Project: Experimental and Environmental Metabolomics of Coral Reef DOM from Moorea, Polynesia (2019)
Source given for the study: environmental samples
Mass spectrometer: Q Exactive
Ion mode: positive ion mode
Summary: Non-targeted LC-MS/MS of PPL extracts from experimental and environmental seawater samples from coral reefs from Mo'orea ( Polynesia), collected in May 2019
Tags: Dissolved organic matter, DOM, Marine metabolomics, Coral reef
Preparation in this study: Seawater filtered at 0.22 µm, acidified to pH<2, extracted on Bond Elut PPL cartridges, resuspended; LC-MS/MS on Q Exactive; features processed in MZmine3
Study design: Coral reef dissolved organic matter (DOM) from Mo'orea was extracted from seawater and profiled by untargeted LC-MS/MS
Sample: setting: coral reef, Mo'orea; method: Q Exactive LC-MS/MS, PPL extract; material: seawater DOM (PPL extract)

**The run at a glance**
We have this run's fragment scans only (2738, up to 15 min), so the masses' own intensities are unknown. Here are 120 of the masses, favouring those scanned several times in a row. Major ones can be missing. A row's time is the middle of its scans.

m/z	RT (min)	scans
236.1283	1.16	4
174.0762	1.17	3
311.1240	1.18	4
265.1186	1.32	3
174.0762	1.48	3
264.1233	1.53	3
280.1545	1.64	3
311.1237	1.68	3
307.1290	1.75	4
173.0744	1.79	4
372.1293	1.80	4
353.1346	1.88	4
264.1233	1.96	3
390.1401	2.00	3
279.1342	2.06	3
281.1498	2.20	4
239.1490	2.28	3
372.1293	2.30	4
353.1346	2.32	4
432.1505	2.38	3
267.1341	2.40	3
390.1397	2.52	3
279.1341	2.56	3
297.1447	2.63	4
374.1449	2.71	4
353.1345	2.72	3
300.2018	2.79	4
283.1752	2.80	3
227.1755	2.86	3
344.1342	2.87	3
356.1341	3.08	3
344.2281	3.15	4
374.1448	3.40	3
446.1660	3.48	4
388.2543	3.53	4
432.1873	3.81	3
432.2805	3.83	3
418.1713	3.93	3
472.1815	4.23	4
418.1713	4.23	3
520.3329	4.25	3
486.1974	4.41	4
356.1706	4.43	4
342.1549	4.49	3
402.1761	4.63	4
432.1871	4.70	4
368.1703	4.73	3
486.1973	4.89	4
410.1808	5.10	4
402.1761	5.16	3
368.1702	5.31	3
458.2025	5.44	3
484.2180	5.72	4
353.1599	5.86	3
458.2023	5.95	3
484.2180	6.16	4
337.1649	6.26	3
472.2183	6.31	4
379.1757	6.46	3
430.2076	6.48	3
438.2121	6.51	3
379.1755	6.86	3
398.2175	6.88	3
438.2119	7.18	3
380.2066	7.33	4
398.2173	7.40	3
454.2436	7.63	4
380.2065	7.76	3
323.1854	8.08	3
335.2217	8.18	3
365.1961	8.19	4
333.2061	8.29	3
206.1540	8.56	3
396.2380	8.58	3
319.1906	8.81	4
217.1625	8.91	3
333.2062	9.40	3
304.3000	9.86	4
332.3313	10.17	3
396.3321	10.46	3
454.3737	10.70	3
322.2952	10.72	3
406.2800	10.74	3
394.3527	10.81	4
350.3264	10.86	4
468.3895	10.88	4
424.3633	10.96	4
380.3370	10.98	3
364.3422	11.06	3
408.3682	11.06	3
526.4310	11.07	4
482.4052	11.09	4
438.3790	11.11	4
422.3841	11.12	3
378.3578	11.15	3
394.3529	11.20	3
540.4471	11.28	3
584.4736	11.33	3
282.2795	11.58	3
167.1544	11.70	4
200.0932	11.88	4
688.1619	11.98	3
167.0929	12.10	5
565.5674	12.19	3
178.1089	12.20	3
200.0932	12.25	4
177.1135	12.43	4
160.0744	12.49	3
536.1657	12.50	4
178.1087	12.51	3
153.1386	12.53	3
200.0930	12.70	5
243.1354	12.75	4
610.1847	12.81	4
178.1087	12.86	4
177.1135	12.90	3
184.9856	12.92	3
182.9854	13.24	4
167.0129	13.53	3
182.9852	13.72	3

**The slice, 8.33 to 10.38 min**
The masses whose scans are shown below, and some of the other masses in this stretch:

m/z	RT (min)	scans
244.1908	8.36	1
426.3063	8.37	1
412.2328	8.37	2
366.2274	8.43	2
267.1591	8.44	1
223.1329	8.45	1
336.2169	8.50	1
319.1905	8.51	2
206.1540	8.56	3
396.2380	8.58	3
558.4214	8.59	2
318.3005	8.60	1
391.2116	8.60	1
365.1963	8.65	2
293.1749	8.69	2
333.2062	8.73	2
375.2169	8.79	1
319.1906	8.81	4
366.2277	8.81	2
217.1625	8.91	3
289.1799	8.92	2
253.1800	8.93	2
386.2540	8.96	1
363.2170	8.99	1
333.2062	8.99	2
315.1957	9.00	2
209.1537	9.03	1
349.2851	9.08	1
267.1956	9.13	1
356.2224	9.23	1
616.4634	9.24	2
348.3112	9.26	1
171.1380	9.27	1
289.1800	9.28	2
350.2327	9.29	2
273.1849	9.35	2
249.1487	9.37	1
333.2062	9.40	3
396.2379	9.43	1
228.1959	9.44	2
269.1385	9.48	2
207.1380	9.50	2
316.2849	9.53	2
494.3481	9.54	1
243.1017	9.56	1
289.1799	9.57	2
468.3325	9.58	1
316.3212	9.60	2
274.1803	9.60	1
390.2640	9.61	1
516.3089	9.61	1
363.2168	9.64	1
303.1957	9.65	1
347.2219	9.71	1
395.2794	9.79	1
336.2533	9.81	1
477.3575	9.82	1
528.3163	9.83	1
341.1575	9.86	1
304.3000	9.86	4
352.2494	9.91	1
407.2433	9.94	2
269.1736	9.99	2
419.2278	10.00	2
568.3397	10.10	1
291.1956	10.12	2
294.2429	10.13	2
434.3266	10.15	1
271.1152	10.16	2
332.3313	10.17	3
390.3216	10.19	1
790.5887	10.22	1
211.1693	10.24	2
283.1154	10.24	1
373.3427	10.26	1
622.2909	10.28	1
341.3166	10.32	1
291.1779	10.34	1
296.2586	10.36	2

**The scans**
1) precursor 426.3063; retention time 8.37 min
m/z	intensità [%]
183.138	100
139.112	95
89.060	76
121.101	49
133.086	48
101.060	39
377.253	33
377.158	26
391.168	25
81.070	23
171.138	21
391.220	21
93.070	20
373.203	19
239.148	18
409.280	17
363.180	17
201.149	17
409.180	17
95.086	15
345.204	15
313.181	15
Likely formula C20H40O8 ([M+NH4]+, ion C20H44NO8+). Estimated probability 0.96.
Peaks:
  81.070 C6H9+
  89.060 C4H9O2+
  93.070 C7H9+
  95.086 C7H11+
  101.060 C5H9O2+
  121.101 C9H13+
  133.086 C6H13O3+
  139.112 C9H15O+
  171.138 C10H19O2+
  183.138 C11H19O2+
  201.149 C11H21O3+
  377.253 C19H37O7+
  409.280 C20H41O8+

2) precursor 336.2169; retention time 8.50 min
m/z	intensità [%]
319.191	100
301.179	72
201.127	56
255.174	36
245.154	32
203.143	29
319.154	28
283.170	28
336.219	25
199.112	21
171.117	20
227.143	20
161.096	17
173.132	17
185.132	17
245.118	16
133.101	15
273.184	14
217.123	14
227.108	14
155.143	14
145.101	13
Likely formula C19H26O4 ([M+NH4]+, ion C19H30NO4+). Estimated probability 0.99.
Peaks:
  133.101 C10H13+
  145.101 C11H13+
  155.143 C10H19O+
  161.096 C11H13O+
  171.117 C13H15+
  173.132 C13H17+
  185.132 C14H17+
  201.127 C14H17O+
  203.143 C14H19O+
  217.123 C14H17O2+
  227.143 C16H19O+
  245.154 C16H21O2+
  255.174 C18H23O+
  273.184 C18H25O2+
  283.170 C19H23O2+
  301.179 C19H25O3+
  319.191 C19H27O4+
  336.219 precursor

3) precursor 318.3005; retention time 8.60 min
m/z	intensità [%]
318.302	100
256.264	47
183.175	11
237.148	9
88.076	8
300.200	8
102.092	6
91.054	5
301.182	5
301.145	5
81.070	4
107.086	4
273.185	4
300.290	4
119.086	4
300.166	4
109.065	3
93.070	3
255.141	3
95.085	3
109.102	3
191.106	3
The ion is C18H40NO3+. Estimated probability 0.98.
Peaks:
  81.070 C6H9+
  91.054 C7H7+
  93.070 C7H9+
  95.085 C7H11+
  107.086 C8H11+
  109.065 C7H9O+
  109.102 C8H13+
  119.086 C9H11+
  256.264 C16H34NO+
  300.290 C18H38NO2+
  318.302 precursor

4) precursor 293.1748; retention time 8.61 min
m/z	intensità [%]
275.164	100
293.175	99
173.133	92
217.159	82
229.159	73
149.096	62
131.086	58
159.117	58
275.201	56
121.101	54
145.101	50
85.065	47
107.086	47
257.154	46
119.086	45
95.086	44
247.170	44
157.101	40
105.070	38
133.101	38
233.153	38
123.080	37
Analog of parthenolide (C=C1C(=O)OC2C1CCC(C)=CCCC1(C)OC21); mass difference +44.0262, +C2H4O. That gives C17H24O4 ([M+H]+). The formula is firmer than the structure.
Peaks:
  95.086 C7H11+
  105.070 C8H9+
  107.086 C8H11+
  119.086 C9H11+
  121.101 C9H13+
  123.080 C8H11O+
  131.086 C10H11+
  133.101 C10H13+
  145.101 C11H13+
  149.096 C10H13O+
  157.101 C12H13+
  159.117 C12H15+
  229.159 C16H21O+
  233.153 C15H21O2+
  247.170 C16H23O2+
  257.154 C17H21O2+
  275.164 C17H23O3+
  293.175 precursor

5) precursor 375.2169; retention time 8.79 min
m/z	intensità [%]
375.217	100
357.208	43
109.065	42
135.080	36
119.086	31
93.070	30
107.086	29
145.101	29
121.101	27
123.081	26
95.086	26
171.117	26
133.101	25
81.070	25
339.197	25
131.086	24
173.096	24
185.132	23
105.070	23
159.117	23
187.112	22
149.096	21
The ion is C22H31O5+. Estimated probability 1.00.
Peaks:
  81.070 C6H9+
  93.070 C7H9+
  95.086 C7H11+
  105.070 C8H9+
  107.086 C8H11+
  109.065 C7H9O+
  119.086 C9H11+
  121.101 C9H13+
  123.081 C8H11O+
  131.086 C10H11+
  133.101 C10H13+
  135.080 C9H11O+
  145.101 C11H13+
  149.096 C10H13O+
  159.117 C12H15+
  171.117 C13H15+
  173.096 C12H13O+
  185.132 C14H17+
  187.112 C13H15O+
  375.217 precursor

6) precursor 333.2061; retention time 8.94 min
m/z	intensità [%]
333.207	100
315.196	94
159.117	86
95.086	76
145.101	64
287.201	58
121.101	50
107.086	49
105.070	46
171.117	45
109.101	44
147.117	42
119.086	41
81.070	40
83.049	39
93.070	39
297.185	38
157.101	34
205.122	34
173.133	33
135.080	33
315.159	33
Level 3: related to the [M+H-H2O]+ ion of 12,15-dihydroxy-7-methyl-8-oxabicyclo[11.3.0]hexadeca-2,10-dien-9-one, CC1CCCC=CC2CC(O)CC2C(O)C=CC(=O)O1, with +C4H6O (+70.0419 Da). Ion formula C20H29O4+. The formula is firmer than the structure.
Peaks:
  81.070 C6H9+
  83.049 C5H7O+
  93.070 C7H9+
  95.086 C7H11+
  105.070 C8H9+
  107.086 C8H11+
  109.101 C8H13+
  119.086 C9H11+
  121.101 C9H13+
  135.080 C9H11O+
  145.101 C11H13+
  147.117 C11H15+
  157.101 C12H13+
  159.117 C12H15+
  171.117 C13H15+
  173.133 C13H17+
  205.122 C13H17O2+
  287.201 C19H27O2+
  297.185 C20H25O2+
  315.196 C20H27O3+
  333.207 precursor

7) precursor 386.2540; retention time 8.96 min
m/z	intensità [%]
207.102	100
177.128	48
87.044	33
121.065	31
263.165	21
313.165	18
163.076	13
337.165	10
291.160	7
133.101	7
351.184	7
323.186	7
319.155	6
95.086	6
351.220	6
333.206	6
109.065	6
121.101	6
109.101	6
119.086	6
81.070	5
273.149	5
Likely Cc1cc(CCC(=O)OCCOCCOCCO)cc(C(C)(C)C)c1O (C20H32O6, [M+NH4]+). Estimated probability 0.75. Likely class: Benzene and substituted derivatives.
Peaks:
  81.070 C6H9+
  87.044 C4H7O2+
  95.086 C7H11+
  109.065 C7H9O+
  109.101 C8H13+
  119.086 C9H11+
  121.065 C8H9O+
  121.101 C9H13+
  133.101 C10H13+
  163.076 C10H11O2+
  177.128 C12H17O+ from *Cc1cc(C)c(O)c(C(C)(C)C)c1
  207.102 C12H15O3+
  273.149 C17H21O3+
  291.160 C17H23O4+
  313.165 C16H25O6+ from *c1cc(CCC(=O)OCCOCCOCCO)cc(C)c1O
  323.186 C18H27O5+ from *OCCOCCOC(=O)CCc1cc(C)c(O)c(C(C)(C)C)c1
  333.206 C20H29O4+
Possible structures for C20H32O6 [M+NH4]+ (probability):
  Cc1cc(CCC(=O)OCCOCCOCCO)cc(C(C)(C)C)c1O: 75%
  none of these: 25%

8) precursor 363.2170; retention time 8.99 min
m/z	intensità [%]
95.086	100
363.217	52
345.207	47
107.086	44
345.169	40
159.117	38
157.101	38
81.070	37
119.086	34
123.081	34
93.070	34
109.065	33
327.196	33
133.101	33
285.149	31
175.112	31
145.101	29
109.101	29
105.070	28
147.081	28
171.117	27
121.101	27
The ion is C21H31O5+. Estimated probability 1.00.
Peaks:
  81.070 C6H9+
  93.070 C7H9+
  95.086 C7H11+
  105.070 C8H9+
  107.086 C8H11+
  109.065 C7H9O+
  109.101 C8H13+
  119.086 C9H11+
  121.101 C9H13+
  123.081 C8H11O+
  133.101 C10H13+
  145.101 C11H13+
  147.081 C10H11O+
  157.101 C12H13+
  159.117 C12H15+
  171.117 C13H15+
  175.112 C12H15O+
  285.149 C18H21O3+
  327.196 C21H27O3+
  345.207 C21H29O4+
  363.217 precursor

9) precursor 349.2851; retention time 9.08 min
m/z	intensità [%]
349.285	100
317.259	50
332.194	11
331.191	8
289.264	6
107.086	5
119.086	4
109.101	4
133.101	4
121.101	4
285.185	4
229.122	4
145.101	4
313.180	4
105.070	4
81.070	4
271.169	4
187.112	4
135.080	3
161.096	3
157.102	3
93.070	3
Best ion formula, uncertain: C21H37N2O2+. Estimated probability 0.72.
Peaks:
  81.070 C6H9+
  93.070 C7H9+
  105.070 C8H9+
  107.086 C8H11+
  109.101 C8H13+
  119.086 C9H11+
  121.101 C9H13+
  133.101 C10H13+
  135.080 C9H11O+
  145.101 C11H13+
  157.102 C12H13+
  161.096 C11H13O+
  187.112 C13H15O+
  289.264 C19H33N2+
  317.259 C20H33N2O+
  349.285 precursor

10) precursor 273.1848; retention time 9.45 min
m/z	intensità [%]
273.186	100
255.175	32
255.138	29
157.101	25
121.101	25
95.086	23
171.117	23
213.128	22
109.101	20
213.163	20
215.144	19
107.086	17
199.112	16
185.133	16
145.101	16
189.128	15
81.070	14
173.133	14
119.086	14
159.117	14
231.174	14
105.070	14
The ion is C18H25O2+. Estimated probability 1.00.
Peaks:
  81.070 C6H9+
  95.086 C7H11+
  105.070 C8H9+
  107.086 C8H11+
  109.101 C8H13+
  119.086 C9H11+
  121.101 C9H13+
  145.101 C11H13+
  157.101 C12H13+
  159.117 C12H15+
  171.117 C13H15+
  173.133 C13H17+
  185.133 C14H17+
  189.128 C13H17O+
  199.112 C14H15O+
  213.128 C15H17O+
  213.163 C16H21+
  215.144 C15H19O+
  231.174 C16H23O+
  255.175 C18H23O+
  273.186 precursor

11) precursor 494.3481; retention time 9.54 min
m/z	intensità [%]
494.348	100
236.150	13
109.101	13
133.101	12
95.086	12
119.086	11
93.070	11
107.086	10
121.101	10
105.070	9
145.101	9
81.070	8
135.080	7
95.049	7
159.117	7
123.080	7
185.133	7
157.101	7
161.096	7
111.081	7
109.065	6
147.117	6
The ion is C28H48NO6+. Estimated probability 0.97.
Peaks:
  81.070 C6H9+
  93.070 C7H9+
  95.049 C6H7O+
  95.086 C7H11+
  105.070 C8H9+
  107.086 C8H11+
  109.065 C7H9O+
  109.101 C8H13+
  111.081 C7H11O+
  119.086 C9H11+
  121.101 C9H13+
  123.080 C8H11O+
  133.101 C10H13+
  135.080 C9H11O+
  145.101 C11H13+
  147.117 C11H15+
  157.101 C12H13+
  159.117 C12H15+
  161.096 C11H13O+
  185.133 C14H17+
  236.150 C10H22NO5+
  494.348 precursor

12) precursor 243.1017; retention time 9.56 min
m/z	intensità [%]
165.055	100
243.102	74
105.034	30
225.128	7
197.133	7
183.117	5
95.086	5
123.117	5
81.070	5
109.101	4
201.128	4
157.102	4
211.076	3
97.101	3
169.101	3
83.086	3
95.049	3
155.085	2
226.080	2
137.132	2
Likely formula C15H14O3 ([M+H]+, ion C15H15O3+). Estimated probability 0.96.
Peaks:
  81.070 C6H9+
  95.086 C7H11+
  105.034 C7H5O+
  165.055 C9H9O3+
  243.102 precursor

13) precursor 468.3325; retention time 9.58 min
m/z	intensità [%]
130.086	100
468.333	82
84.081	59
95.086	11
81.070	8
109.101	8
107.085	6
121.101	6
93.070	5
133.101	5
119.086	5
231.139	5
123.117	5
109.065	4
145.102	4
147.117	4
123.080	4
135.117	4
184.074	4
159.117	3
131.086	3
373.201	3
Best ion formula, uncertain: C26H46NO6+. Another ion of the same compound would help confirm this. Estimated probability 0.77.
Peaks:
  81.070 C6H9+
  84.081 C5H10N+
  93.070 C7H9+
  95.086 C7H11+
  107.085 C8H11+
  109.065 C7H9O+
  109.101 C8H13+
  119.086 C9H11+
  121.101 C9H13+
  123.117 C9H15+
  130.086 C6H12NO2+
  133.101 C10H13+
  145.102 C11H13+
  231.139 C15H19O2+
  468.333 precursor

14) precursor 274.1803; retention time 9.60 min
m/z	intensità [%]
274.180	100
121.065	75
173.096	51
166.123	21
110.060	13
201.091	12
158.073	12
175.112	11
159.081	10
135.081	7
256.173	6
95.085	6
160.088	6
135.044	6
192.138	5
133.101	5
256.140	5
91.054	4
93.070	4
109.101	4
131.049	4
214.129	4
Likely formula C17H23NO2 ([M+H]+, ion C17H24NO2+). Estimated probability 0.93. Likely class: Phenol ethers.
Peaks:
  91.054 C7H7+
  93.070 C7H9+
  95.085 C7H11+
  109.101 C8H13+
  110.060 C6H8NO+
  121.065 C8H9O+
  131.049 C9H7O+
  133.101 C10H13+
  135.044 C8H7O2+
  135.081 C9H11O+
  158.073 C11H10O+•
  159.081 C11H11O+
  166.123 C10H16NO+
  173.096 C12H13O+
  175.112 C12H15O+
  192.138 C12H18NO+
  201.091 C13H13O2+
  274.180 precursor
Possible structures for C17H23NO2 [M+H]+ (probability):
  6-(4-methoxyphenyl)-N-(2-methylpropyl)hexa-2,4-dienamide, COc1ccc(CC=CC=CC(=O)NCC(C)C)cc1: 43%
  none of these: 57%

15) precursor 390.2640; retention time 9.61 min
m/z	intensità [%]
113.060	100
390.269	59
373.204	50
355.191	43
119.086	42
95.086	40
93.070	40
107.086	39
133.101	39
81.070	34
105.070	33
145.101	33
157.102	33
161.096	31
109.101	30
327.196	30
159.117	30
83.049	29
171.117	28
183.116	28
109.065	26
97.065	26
Low-mass fragments fit 171.117 C13H15+, 159.117 C12H15+, 157.102 C12H13+, 145.101 C11H13+, 133.101 C10H13+, 119.086 C9H11+, 113.060 C6H9O2+, 109.101 C8H13+, 109.065 C7H9O+, 107.086 C8H11+, 105.070 C8H9+, 97.065 C6H9O+, 95.086 C7H11+, 93.070 C7H9+, 83.049 C5H7O+, 81.070 C6H9+.

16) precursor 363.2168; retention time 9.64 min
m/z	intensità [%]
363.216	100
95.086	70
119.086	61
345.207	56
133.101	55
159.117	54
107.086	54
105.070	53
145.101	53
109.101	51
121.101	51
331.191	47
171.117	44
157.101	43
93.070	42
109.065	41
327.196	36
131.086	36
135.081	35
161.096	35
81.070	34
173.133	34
The ion is C21H31O5+. Estimated probability 1.00.
Peaks:
  81.070 C6H9+
  93.070 C7H9+
  95.086 C7H11+
  105.070 C8H9+
  107.086 C8H11+
  109.065 C7H9O+
  109.101 C8H13+
  119.086 C9H11+
  121.101 C9H13+
  131.086 C10H11+
  133.101 C10H13+
  135.081 C9H11O+
  145.101 C11H13+
  157.101 C12H13+
  159.117 C12H15+
  161.096 C11H13O+
  171.117 C13H15+
  173.133 C13H17+
  327.196 C21H27O3+
  331.191 C20H27O4+
  345.207 C21H29O4+
  363.216 precursor

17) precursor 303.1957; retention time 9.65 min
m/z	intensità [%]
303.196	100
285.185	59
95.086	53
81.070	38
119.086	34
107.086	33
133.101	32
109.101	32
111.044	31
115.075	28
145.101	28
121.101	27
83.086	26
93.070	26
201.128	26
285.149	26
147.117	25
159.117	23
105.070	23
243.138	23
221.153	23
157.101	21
The ion is C19H27O3+. Estimated probability 0.99.
Peaks:
  81.070 C6H9+
  83.086 C6H11+
  93.070 C7H9+
  95.086 C7H11+
  105.070 C8H9+
  107.086 C8H11+
  109.101 C8H13+
  111.044 C6H7O2+
  115.075 C6H11O2+
  119.086 C9H11+
  121.101 C9H13+
  133.101 C10H13+
  145.101 C11H13+
  147.117 C11H15+
  157.101 C12H13+
  159.117 C12H15+
  201.128 C14H17O+
  221.153 C14H21O2+
  243.138 C16H19O2+
  285.185 C19H25O2+
  303.196 precursor

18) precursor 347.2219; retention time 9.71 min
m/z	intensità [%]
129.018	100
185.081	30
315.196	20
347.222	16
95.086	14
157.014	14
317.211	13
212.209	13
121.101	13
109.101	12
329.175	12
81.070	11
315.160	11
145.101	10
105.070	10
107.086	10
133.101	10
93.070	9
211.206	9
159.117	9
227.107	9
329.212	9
Likely formula C21H30O4 ([M+H]+, ion C21H31O4+). Estimated probability 0.71.
Peaks:
  81.070 C6H9+
  93.070 C7H9+
  95.086 C7H11+
  105.070 C8H9+
  107.086 C8H11+
  109.101 C8H13+
  121.101 C9H13+
  129.018 C5H5O4+
  133.101 C10H13+
  145.101 C11H13+
  159.117 C12H15+
  185.081 C9H13O4+
  211.206 C14H27O+
  315.196 C20H27O3+
  317.211 C20H29O3+
  329.212 C21H29O3+
  347.222 precursor

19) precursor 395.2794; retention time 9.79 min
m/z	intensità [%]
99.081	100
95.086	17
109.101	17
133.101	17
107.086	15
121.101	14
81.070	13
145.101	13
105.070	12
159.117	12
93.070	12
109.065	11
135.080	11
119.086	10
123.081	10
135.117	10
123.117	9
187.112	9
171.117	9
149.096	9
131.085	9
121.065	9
The ion is C23H39O5+. Estimated probability 1.00.
Peaks:
  81.070 C6H9+
  93.070 C7H9+
  95.086 C7H11+
  99.081 C6H11O+
  105.070 C8H9+
  107.086 C8H11+
  109.065 C7H9O+
  109.101 C8H13+
  119.086 C9H11+
  121.065 C8H9O+
  121.101 C9H13+
  123.081 C8H11O+
  123.117 C9H15+
  131.085 C10H11+
  133.101 C10H13+
  135.080 C9H11O+
  135.117 C10H15+
  145.101 C11H13+
  149.096 C10H13O+
  159.117 C12H15+
  171.117 C13H15+
  187.112 C13H15O+

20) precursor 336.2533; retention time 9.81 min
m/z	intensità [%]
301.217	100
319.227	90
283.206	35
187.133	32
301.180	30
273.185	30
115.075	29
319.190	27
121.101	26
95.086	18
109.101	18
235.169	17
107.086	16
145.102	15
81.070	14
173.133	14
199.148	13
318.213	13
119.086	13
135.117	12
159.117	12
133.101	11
The ion is C20H34NO3+. Estimated probability 1.00.
Peaks:
  81.070 C6H9+
  95.086 C7H11+
  107.086 C8H11+
  109.101 C8H13+
  115.075 C6H11O2+
  119.086 C9H11+
  121.101 C9H13+
  133.101 C10H13+
  135.117 C10H15+
  145.102 C11H13+
  159.117 C12H15+
  173.133 C13H17+
  187.133 C10H19O3+
  235.169 C15H23O2+
  273.185 C18H25O2+
  283.206 C20H27O+
  301.217 C20H29O2+
  319.227 C20H31O3+

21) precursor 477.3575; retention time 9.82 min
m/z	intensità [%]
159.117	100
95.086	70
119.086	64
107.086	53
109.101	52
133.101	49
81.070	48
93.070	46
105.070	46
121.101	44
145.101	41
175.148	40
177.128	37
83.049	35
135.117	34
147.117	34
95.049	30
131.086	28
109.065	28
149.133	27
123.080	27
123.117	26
The ion is C29H49O5+. Estimated probability 0.99.
Peaks:
  81.070 C6H9+
  83.049 C5H7O+
  93.070 C7H9+
  95.049 C6H7O+
  95.086 C7H11+
  105.070 C8H9+
  107.086 C8H11+
  109.065 C7H9O+
  109.101 C8H13+
  119.086 C9H11+
  121.101 C9H13+
  123.080 C8H11O+
  123.117 C9H15+
  131.086 C10H11+
  133.101 C10H13+
  135.117 C10H15+
  145.101 C11H13+
  147.117 C11H15+
  149.133 C11H17+
  159.117 C12H15+
  175.148 C13H19+
  177.128 C12H17O+

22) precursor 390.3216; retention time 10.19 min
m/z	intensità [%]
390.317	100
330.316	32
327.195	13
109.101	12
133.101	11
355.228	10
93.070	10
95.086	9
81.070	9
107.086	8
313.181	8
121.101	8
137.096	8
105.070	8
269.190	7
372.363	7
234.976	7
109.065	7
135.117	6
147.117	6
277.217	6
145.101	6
Low-mass fragments fit 147.117 C11H15+, 145.101 C11H13+, 137.096 C9H13O+, 135.117 C10H15+, 133.101 C10H13+, 121.101 C9H13+, 109.101 C8H13+, 109.065 C7H9O+, 107.086 C8H11+, 105.070 C8H9+, 95.086 C7H11+, 93.070 C7H9+, 81.070 C6H9+.

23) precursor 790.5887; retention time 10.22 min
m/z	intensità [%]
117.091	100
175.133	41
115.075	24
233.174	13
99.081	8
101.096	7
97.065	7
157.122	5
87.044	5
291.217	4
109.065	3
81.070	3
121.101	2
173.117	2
Likely CC(O)COC(C)COC(C)COC(C)COC(C)COC(C)COC(C)COC(C)COC(C)COC(C)COC(C)COC(C)COC(C)CO (C39H80O14, [M+NH4]+). Estimated probability 0.75. Likely class: Organooxygen compounds.
Peaks:
  87.044 C4H7O2+
  97.065 C6H9O+
  99.081 C6H11O+
  101.096 C6H13O+
  115.075 C6H11O2+
  117.091 C6H13O2+
  157.122 C9H17O2+
  175.133 C9H19O3+
  233.174 C12H25O4+
  291.217 C15H31O5+
Possible structures for C39H80O14 [M+NH4]+ (probability):
  CC(O)COC(C)COC(C)COC(C)COC(C)COC(C)COC(C)COC(C)COC(C)COC(C)COC(C)COC(C)COC(C)CO: 75%
  none of these: 25%

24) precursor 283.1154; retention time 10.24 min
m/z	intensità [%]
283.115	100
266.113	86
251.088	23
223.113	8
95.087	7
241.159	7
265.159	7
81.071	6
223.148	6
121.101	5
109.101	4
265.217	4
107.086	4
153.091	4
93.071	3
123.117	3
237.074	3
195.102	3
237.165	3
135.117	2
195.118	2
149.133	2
Low-mass fragments fit 121.101 C9H13+. Ranked ion formulas (unconfirmed): C18H19OS+, score 0.11.

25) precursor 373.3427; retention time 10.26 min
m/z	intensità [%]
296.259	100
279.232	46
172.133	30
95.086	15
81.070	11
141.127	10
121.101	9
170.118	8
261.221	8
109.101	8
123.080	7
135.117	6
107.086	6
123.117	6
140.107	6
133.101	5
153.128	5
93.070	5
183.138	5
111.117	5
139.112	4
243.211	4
Low-mass fragments fit 172.133 C9H18NO2+, 170.118 C9H16NO2+, 141.127 C9H17O+, 140.107 C8H14NO+, 135.117 C10H15+, 133.101 C10H13+, 123.117 C9H15+, 123.080 C8H11O+, 121.101 C9H13+, 109.101 C8H13+, 107.086 C8H11+, 95.086 C7H11+, 81.070 C6H9+. Ranked ion formulas (unconfirmed): C21H45N2O3+, score 0.46.

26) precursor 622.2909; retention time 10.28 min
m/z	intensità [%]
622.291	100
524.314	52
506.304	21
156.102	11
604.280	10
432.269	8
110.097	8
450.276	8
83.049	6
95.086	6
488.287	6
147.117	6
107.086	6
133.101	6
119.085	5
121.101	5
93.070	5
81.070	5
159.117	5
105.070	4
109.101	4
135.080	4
Losses from the precursor: H2O to 604.280, H3PO4 to 524.314. Low-mass fragments fit 159.117 C12H15+, 156.102 C8H14NO2+, 147.117 C11H15+, 135.080 C9H11O+, 133.101 C10H13+, 121.101 C9H13+, 119.085 C9H11+, 110.097 C7H12N+, 109.101 C8H13+, 107.086 C8H11+, 105.070 C8H9+, 95.086 C7H11+, 93.070 C7H9+, 83.049 C5H7O+, 81.070 C6H9+.

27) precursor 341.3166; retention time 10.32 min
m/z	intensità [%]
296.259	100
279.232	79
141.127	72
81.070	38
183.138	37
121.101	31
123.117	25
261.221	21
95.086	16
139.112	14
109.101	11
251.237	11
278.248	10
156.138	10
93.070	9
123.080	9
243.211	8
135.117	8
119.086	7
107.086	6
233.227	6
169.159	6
Best ion formula, uncertain: C20H41N2O2+. Another ion of the same compound would help confirm this. Estimated probability 0.63.
Peaks:
  81.070 C6H9+
  93.070 C7H9+
  95.086 C7H11+
  107.086 C8H11+
  109.101 C8H13+
  119.086 C9H11+
  121.101 C9H13+
  123.080 C8H11O+
  123.117 C9H15+
  135.117 C10H15+
  139.112 C9H15O+
  141.127 C9H17O+
  156.138 C9H18NO+
  169.159 C11H21O+
  183.138 C11H19O2+
  233.227 C17H29+
  251.237 C17H31O+
  278.248 C18H32NO+
  296.259 C18H34NO2+

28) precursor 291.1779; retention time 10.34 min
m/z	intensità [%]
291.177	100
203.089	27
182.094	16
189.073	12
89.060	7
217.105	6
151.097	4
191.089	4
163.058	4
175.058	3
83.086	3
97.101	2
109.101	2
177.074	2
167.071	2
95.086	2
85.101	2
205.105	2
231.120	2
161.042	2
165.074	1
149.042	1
Best ion formula, uncertain: C18H27OS+. Estimated probability 0.90.
Peaks:
  83.086 C6H11+
  85.101 C6H13+
  95.086 C7H11+
  97.101 C7H13+
  109.101 C8H13+
  149.042 C9H9S+
  161.042 C10H9S+
  163.058 C10H11S+
  165.074 C10H13S+
  175.058 C11H11S+
  177.074 C11H13S+
  189.073 C12H13S+
  191.089 C12H15S+
  203.089 C13H15S+
  205.105 C13H17S+
  217.105 C14H17S+
  231.120 C15H19S+
  291.177 precursor

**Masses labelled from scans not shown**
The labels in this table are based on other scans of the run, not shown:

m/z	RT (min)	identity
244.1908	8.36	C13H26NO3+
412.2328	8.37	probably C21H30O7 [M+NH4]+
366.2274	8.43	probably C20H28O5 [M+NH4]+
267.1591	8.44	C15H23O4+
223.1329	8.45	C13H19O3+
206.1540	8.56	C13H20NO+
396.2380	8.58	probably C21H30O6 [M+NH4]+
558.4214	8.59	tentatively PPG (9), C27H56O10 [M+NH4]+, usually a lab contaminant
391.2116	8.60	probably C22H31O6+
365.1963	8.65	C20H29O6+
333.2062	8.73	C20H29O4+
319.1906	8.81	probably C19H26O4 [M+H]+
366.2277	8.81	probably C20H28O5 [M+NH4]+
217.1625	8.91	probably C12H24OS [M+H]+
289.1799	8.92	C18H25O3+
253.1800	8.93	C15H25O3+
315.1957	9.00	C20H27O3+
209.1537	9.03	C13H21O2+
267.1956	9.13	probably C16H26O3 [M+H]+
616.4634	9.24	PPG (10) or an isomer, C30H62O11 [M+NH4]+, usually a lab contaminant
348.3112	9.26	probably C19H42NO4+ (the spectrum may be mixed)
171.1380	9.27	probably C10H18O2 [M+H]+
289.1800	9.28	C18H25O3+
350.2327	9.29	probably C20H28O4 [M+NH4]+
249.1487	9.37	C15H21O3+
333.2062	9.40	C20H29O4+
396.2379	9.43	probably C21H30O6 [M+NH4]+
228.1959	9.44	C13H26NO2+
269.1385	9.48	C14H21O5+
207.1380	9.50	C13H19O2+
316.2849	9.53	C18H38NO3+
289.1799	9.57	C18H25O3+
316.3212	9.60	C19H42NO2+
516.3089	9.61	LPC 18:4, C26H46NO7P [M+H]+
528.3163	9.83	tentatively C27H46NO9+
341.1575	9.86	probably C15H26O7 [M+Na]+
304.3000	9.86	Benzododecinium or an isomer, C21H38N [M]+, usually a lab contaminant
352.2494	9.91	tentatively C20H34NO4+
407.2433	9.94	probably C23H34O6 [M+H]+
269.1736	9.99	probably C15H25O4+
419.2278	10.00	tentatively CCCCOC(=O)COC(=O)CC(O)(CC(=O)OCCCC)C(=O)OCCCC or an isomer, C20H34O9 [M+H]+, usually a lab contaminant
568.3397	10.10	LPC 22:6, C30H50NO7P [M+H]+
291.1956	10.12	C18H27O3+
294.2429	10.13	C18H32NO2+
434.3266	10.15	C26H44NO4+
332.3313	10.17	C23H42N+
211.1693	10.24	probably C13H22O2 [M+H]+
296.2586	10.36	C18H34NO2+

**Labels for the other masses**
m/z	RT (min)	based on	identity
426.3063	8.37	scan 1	probably C20H40O8 [M+NH4]+
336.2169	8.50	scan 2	probably C19H26O4 [M+NH4]+
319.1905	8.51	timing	probably [M+H]+ of the molecule that gives 336.2169 (C19H26O4)
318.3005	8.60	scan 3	C18H40NO3+
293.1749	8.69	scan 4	probably C17H24O4 [M+H]+
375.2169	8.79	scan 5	C22H31O5+
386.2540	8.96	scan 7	likely Cc1cc(CCC(=O)OCCOCCOCCO)cc(C(C)(C)C)c1O, C20H32O6 [M+NH4]+, usually a lab contaminant
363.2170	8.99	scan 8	C21H31O5+
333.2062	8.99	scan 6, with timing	probably [M+H-2H2O]+ of the molecule that gives 386.2540 (likely Cc1cc(CCC(=O)OCCOCCOCCO)cc(C(C)(C)C)c1O), usually a lab contaminant
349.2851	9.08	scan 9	tentatively C21H37N2O2+
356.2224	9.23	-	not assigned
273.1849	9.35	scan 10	C18H25O2+
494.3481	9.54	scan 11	C28H48NO6+
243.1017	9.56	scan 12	probably C15H14O3 [M+H]+
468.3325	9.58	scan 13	tentatively C26H46NO6+
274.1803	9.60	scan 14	probably C17H23NO2 [M+H]+
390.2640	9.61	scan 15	not assigned
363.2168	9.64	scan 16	C21H31O5+
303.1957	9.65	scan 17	C19H27O3+
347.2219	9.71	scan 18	probably C21H30O4 [M+H]+
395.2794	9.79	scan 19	C23H39O5+
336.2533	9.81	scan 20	C20H34NO3+
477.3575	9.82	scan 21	C29H49O5+
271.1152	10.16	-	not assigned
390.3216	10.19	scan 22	not assigned
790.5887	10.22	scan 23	likely CC(O)COC(C)COC(C)COC(C)COC(C)COC(C)COC(C)COC(C)COC(C)COC(C)COC(C)COC(C)COC(C)CO, C39H80O14 [M+NH4]+, usually a lab contaminant
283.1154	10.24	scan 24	not assigned
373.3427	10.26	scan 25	not assigned
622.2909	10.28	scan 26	not assigned
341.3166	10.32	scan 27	tentatively C20H41N2O2+
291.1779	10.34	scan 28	tentatively C18H27OS+

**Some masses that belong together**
- At 8.50 min, 2 masses probably come from one molecule, C19H26O4: 336.2169 [M+NH4]+ and 319.1905 [M+H]+.
- At 8.96 min, 2 masses probably come from one molecule, likely Cc1cc(CCC(=O)OCCOCCOCCO)cc(C(C)(C)C)c1O (C20H32O6), usually a lab contaminant: 386.2540 [M+NH4]+ and 333.2062 [M+H-2H2O]+.